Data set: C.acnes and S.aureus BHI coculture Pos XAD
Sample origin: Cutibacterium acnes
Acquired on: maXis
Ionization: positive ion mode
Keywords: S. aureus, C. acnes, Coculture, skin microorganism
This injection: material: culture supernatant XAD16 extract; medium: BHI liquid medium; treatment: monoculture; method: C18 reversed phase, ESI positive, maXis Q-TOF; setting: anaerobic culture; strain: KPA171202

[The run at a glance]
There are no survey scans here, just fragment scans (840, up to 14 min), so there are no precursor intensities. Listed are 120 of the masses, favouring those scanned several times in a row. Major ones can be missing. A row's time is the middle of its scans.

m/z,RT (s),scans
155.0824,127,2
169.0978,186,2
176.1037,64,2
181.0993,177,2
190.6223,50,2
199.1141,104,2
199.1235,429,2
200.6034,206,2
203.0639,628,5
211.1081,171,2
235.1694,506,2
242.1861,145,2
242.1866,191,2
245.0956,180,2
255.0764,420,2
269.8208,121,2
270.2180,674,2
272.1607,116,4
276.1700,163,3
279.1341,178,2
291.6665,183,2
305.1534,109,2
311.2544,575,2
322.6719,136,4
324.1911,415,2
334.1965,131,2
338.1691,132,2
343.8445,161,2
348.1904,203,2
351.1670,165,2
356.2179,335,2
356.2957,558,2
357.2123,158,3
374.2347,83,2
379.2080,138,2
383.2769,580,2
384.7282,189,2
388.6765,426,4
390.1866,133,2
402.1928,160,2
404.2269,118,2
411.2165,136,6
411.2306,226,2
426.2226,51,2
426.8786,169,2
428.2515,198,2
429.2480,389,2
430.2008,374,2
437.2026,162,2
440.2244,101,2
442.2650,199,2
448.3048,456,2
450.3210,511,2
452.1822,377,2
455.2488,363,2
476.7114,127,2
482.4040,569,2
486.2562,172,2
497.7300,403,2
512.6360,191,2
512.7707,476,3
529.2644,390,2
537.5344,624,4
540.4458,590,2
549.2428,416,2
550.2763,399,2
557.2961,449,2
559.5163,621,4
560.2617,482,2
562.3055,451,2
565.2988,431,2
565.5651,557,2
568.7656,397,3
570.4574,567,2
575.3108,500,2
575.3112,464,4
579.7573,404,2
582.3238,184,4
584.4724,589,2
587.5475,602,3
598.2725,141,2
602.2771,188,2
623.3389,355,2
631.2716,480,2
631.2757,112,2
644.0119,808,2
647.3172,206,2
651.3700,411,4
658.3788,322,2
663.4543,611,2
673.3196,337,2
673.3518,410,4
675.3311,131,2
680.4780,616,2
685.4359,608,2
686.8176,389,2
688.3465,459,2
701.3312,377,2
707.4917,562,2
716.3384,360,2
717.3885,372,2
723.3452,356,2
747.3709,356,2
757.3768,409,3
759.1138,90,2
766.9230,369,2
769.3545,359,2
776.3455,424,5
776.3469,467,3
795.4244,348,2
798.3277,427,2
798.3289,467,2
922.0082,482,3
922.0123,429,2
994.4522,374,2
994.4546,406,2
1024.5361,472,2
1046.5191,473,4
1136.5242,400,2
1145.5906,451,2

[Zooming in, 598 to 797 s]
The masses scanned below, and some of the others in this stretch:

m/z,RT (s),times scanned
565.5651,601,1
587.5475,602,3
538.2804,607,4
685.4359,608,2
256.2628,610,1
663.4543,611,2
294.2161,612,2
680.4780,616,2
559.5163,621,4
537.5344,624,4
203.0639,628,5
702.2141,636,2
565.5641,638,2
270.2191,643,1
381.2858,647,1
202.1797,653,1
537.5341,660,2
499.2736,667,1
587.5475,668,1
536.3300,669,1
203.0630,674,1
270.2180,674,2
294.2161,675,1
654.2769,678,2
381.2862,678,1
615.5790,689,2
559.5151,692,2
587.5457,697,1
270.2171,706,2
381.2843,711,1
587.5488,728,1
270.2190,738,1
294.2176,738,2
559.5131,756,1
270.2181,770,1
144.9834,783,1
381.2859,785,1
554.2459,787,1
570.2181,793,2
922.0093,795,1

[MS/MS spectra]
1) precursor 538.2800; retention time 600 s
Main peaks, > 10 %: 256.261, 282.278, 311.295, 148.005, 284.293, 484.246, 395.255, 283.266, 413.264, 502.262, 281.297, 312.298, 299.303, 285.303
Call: The ion is C26H45NNaO7S+. Estimated probability 1.00. Class: Steroids and steroid derivatives.
Annotated peaks: 282.278 C18H36NO+; 311.295 C20H39O2+; 413.264 C24H38NaO4+

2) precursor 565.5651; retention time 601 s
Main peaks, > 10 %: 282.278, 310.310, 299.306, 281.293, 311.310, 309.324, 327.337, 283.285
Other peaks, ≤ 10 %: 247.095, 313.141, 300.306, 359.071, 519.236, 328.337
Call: [M+H]+ of C36H72N2O2; probably N-[2-(hexadecanoylamino)ethyl]octadecanamide, CCCCCCCCCCCCCCCCCC(=O)NCCNC(=O)CCCCCCCCCCCCCCC or a near isomer. A better scan would help confirm this. Estimated probability 0.74.
Annotated peaks: 282.278 C18H36NO+; 299.306 C18H39N2O+; 310.310 C20H40NO+; 327.337 C20H43N2O+

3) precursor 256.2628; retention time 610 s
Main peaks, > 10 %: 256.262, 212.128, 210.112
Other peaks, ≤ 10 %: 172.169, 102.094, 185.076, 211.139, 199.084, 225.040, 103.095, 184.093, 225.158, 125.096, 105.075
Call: Best ion formula, uncertain: C16H34NO+. A better scan would help confirm this.

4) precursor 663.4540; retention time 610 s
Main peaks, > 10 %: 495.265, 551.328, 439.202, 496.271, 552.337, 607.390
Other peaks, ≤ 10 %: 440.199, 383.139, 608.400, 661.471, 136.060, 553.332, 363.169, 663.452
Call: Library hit: Tris(2,4-di-tert-butylphenyl)phosphate; C42H63O4P; [M+H]+; CC(C)(C)c1ccc(OP(=O)(Oc2ccc(C(C)(C)C)cc2C(C)(C)C)Oc2ccc(C(C)(C)C)cc2C(C)(C)C)c(C(C)(C)C)c1. Belongs to Organic phosphoric acids and derivatives.
Annotated peaks: 383.139 C22H24O4P+; 439.202 C26H32O4P+; 495.265 C30H40O4P+; 551.328 C34H48O4P+; 552.337 C34H49O4P+•; 607.390 C38H56O4P+ loss of C4H8; 663.452 C42H64O4P+ (precursor)

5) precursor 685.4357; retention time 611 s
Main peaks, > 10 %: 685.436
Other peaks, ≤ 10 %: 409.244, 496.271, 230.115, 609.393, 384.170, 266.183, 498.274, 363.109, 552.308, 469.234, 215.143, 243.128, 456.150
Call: Appears at about the same time as scan 4, and the two masses fit one molecule, C42H63O4P, as [M+H]+ there and [M+Na]+ here. The ion is then C42H63NaO4P+.

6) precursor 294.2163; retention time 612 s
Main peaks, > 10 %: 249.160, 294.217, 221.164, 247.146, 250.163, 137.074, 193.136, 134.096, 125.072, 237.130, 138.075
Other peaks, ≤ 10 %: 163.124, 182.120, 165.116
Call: Losses from the precursor: C2H7N to 249.160.

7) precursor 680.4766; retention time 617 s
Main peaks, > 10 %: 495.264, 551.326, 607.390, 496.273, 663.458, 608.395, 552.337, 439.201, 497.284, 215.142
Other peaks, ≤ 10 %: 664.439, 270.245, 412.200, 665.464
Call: [M+NH4]+ of C42H63O4P, probably Tris(2,4-di-tert-butylphenyl)phosphate, CC(C)(C)c1ccc(OP(=O)(Oc2ccc(C(C)(C)C)cc2C(C)(C)C)Oc2ccc(C(C)(C)C)cc2C(C)(C)C)c(C(C)(C)C)c1. Estimated probability 0.71.
Annotated peaks: 215.142 C15H19O+; 495.264 C30H40O4P+; 496.273 C30H41O4P+•; 497.284 C30H42O4P+; 551.326 C34H48O4P+; 552.337 C34H49O4P+•; 607.390 C38H56O4P+ loss of C4H11N
Chance of each structure for C42H63O4P [M+NH4]+: Tris(2,4-di-tert-butylphenyl)phosphate, CC(C)(C)c1ccc(OP(=O)(Oc2ccc(C(C)(C)C)cc2C(C)(C)C)Oc2ccc(C(C)(C)C)cc2C(C)(C)C)c(C(C)(C)C)c1: 71%; other: 29%

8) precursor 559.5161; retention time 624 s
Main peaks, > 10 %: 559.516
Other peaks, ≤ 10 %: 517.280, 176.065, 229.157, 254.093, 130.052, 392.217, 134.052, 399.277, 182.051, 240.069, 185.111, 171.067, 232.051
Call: Best ion formula, uncertain: C34H68N2NaO2+. This ion alone may not settle the call.

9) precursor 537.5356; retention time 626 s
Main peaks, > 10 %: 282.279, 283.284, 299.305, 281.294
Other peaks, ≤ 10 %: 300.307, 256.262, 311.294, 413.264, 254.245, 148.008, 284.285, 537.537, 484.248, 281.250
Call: Tentatively N-[2-(hexadecanoylamino)ethyl]hexadecanamide, CCCCCCCCCCCCCCCC(=O)NCCNC(=O)CCCCCCCCCCCCCCC or a related isomer (C34H68N2O2, [M+H]+). A better scan would help confirm this. Estimated probability 0.69.
Annotated peaks: 281.294 C18H37N2+; 282.279 C18H36NO+; 299.305 C18H39N2O+; 311.294 C20H39O2+; 537.537 C34H69N2O2+ (precursor)

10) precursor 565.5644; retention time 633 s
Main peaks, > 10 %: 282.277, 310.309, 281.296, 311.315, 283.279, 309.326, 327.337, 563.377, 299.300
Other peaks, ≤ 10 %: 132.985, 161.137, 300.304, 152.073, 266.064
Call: The ion is C36H73N2O2+. A better scan would help confirm this.

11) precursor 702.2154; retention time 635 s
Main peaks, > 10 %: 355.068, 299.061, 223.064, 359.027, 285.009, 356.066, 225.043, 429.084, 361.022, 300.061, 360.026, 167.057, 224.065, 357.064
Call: Likely siloxane background ion. Estimated probability 0.95.

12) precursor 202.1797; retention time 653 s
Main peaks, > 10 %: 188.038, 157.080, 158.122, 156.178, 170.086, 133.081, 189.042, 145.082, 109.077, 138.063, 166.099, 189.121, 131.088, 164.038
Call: Best ion formula, uncertain: C11H24NO2+. Some main peaks are unassigned, so the spectrum may be mixed.

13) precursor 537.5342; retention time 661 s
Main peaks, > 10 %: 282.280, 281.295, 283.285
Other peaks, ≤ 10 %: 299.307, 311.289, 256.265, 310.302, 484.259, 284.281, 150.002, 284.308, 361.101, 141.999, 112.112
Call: Tentatively N-[2-(hexadecanoylamino)ethyl]hexadecanamide, CCCCCCCCCCCCCCCC(=O)NCCNC(=O)CCCCCCCCCCCCCCC or a related isomer (C34H68N2O2, [M+H]+). Estimated probability 0.65. Class: Fatty Acyls.
Annotated peaks: 281.295 C18H37N2+; 282.280 C18H36NO+; 299.307 C18H39N2O+

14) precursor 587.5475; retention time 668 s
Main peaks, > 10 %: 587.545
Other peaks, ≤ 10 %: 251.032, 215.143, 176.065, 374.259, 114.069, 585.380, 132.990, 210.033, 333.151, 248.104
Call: Best ion formula, uncertain: C36H72N2NaO2+. This ion alone may not settle the call.

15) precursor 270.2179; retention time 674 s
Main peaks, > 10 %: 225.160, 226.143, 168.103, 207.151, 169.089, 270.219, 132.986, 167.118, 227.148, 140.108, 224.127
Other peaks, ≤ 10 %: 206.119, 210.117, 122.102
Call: Best ion formula, uncertain: C14H28N3O2+. A better scan would help confirm this.

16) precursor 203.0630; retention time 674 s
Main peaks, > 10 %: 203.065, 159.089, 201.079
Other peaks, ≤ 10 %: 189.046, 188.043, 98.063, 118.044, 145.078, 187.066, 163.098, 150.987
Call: Best ion formula, uncertain: C11H11N2S+. A better scan would help confirm this.

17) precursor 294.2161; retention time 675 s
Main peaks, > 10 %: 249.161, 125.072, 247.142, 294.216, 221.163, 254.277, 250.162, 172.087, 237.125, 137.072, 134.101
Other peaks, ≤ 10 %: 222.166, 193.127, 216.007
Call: No annotation.

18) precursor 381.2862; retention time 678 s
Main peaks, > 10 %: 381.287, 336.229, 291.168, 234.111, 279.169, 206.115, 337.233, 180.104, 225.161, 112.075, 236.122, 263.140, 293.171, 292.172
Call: Likely formula C20H36N4O3 ([M+H]+, ion C20H37N4O3+).

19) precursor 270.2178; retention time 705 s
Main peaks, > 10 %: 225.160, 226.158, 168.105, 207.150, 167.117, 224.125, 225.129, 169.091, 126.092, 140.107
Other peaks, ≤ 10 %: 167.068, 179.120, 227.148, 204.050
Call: Best ion formula, uncertain: C14H28N3O2+. A better scan would help confirm this.

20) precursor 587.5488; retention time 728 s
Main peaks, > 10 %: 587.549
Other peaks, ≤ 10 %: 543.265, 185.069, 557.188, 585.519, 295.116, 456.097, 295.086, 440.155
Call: Best ion formula, uncertain: C36H72N2NaO2+. This ion alone may not settle the call.

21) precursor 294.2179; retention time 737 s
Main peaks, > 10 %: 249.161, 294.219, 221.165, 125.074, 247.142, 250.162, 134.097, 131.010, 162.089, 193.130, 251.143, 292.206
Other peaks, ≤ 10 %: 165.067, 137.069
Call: Losses from the precursor: C2H7N to 249.161. By mass alone: 134.097 C9H12N+.

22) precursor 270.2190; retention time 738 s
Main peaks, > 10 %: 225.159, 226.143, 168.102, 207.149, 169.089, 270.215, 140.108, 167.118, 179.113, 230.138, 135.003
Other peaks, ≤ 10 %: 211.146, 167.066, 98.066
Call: By mass alone: 167.118 C9H15N2O+, 140.108 C8H14NO+.

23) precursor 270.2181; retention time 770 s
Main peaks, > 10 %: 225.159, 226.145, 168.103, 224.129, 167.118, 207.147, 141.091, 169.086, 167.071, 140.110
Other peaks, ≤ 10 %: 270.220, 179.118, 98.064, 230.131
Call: Best ion formula, uncertain: C14H28N3O2+. A better scan would help confirm this.

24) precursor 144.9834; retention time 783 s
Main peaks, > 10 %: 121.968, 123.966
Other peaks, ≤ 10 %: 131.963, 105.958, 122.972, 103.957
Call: Likely inorganic or metal-containing ion. Estimated probability 0.80.

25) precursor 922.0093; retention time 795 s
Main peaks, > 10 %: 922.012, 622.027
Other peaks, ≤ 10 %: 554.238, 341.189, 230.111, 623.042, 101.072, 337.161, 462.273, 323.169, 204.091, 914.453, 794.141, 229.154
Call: By mass alone: 101.072 C4H9N2O+.

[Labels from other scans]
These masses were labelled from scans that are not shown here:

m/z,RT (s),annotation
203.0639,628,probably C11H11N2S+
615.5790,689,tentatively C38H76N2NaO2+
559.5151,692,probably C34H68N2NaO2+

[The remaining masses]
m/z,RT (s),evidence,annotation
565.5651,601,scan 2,"likely N-[2-(hexadecanoylamino)ethyl]octadecanamide or an isomer, C36H72N2O2 [M+H]+, usually a lab contaminant"
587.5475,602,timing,"probably [M+Na]+ of the molecule that gives 565.5651 (likely N-[2-(hexadecanoylamino)ethyl]octadecanamide or an isomer), usually a lab contaminant"
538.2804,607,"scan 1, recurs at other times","C26H45NNaO7S+ (perhaps background, or a peak's tail)"
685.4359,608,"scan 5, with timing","probably [M+Na]+ of the molecule that gives 663.4543 (putatively Tris(2,4-di-tert-butylphenyl)phosphate), usually a lab contaminant"
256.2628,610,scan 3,tentatively C16H34NO+
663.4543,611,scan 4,"putatively Tris(2,4-di-tert-butylphenyl)phosphate, C42H63O4P [M+H]+, usually a lab contaminant"
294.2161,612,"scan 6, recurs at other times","no label (perhaps background, or a peak's tail)"
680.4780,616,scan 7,"likely Tris(2,4-di-tert-butylphenyl)phosphate, C42H63O4P [M+NH4]+, usually a lab contaminant"
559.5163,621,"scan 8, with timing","probably [M+Na]+ of the molecule that gives 537.5344 (tentatively N-[2-(hexadecanoylamino)ethyl]hexadecanamide or an isomer), usually a lab contaminant"
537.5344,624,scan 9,"tentatively N-[2-(hexadecanoylamino)ethyl]hexadecanamide or an isomer, C34H68N2O2 [M+H]+, usually a lab contaminant"
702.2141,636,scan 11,probably a siloxane background ion
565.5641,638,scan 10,probably C36H73N2O2+
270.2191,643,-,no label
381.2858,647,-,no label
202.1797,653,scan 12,tentatively C11H24NO2+ (the spectrum may be mixed)
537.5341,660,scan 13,"tentatively N-[2-(hexadecanoylamino)ethyl]hexadecanamide or an isomer, C34H68N2O2 [M+H]+, usually a lab contaminant"
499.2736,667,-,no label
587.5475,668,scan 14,tentatively C36H72N2NaO2+
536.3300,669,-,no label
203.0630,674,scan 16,tentatively C11H11N2S+
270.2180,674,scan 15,tentatively C14H28N3O2+
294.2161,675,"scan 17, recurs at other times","no label (perhaps background, or a peak's tail)"
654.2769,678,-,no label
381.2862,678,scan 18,probably C20H36N4O3 [M+H]+
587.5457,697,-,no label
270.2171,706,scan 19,tentatively C14H28N3O2+
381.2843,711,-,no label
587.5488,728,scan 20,tentatively C36H72N2NaO2+
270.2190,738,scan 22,no label
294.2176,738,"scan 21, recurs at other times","no label (perhaps background, or a peak's tail)"
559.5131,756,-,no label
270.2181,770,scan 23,tentatively C14H28N3O2+
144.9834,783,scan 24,probably an inorganic or metal-containing ion
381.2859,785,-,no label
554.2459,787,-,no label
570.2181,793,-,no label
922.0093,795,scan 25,no label

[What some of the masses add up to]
- At 601 s, 2 masses probably come from one molecule, likely N-[2-(hexadecanoylamino)ethyl]octadecanamide or an isomer (C36H72N2O2), usually a lab contaminant: 565.5651 [M+H]+ and 587.5475 [M+Na]+.
- At 611 s, 2 masses probably come from one molecule, putatively Tris(2,4-di-tert-butylphenyl)phosphate (C42H63O4P), usually a lab contaminant: 663.4543 [M+H]+ and 685.4359 [M+Na]+.
- At 624 s, 2 masses probably come from one molecule, tentatively N-[2-(hexadecanoylamino)ethyl]hexadecanamide or an isomer (C34H68N2O2), usually a lab contaminant: 537.5344 [M+H]+ and 559.5163 [M+Na]+.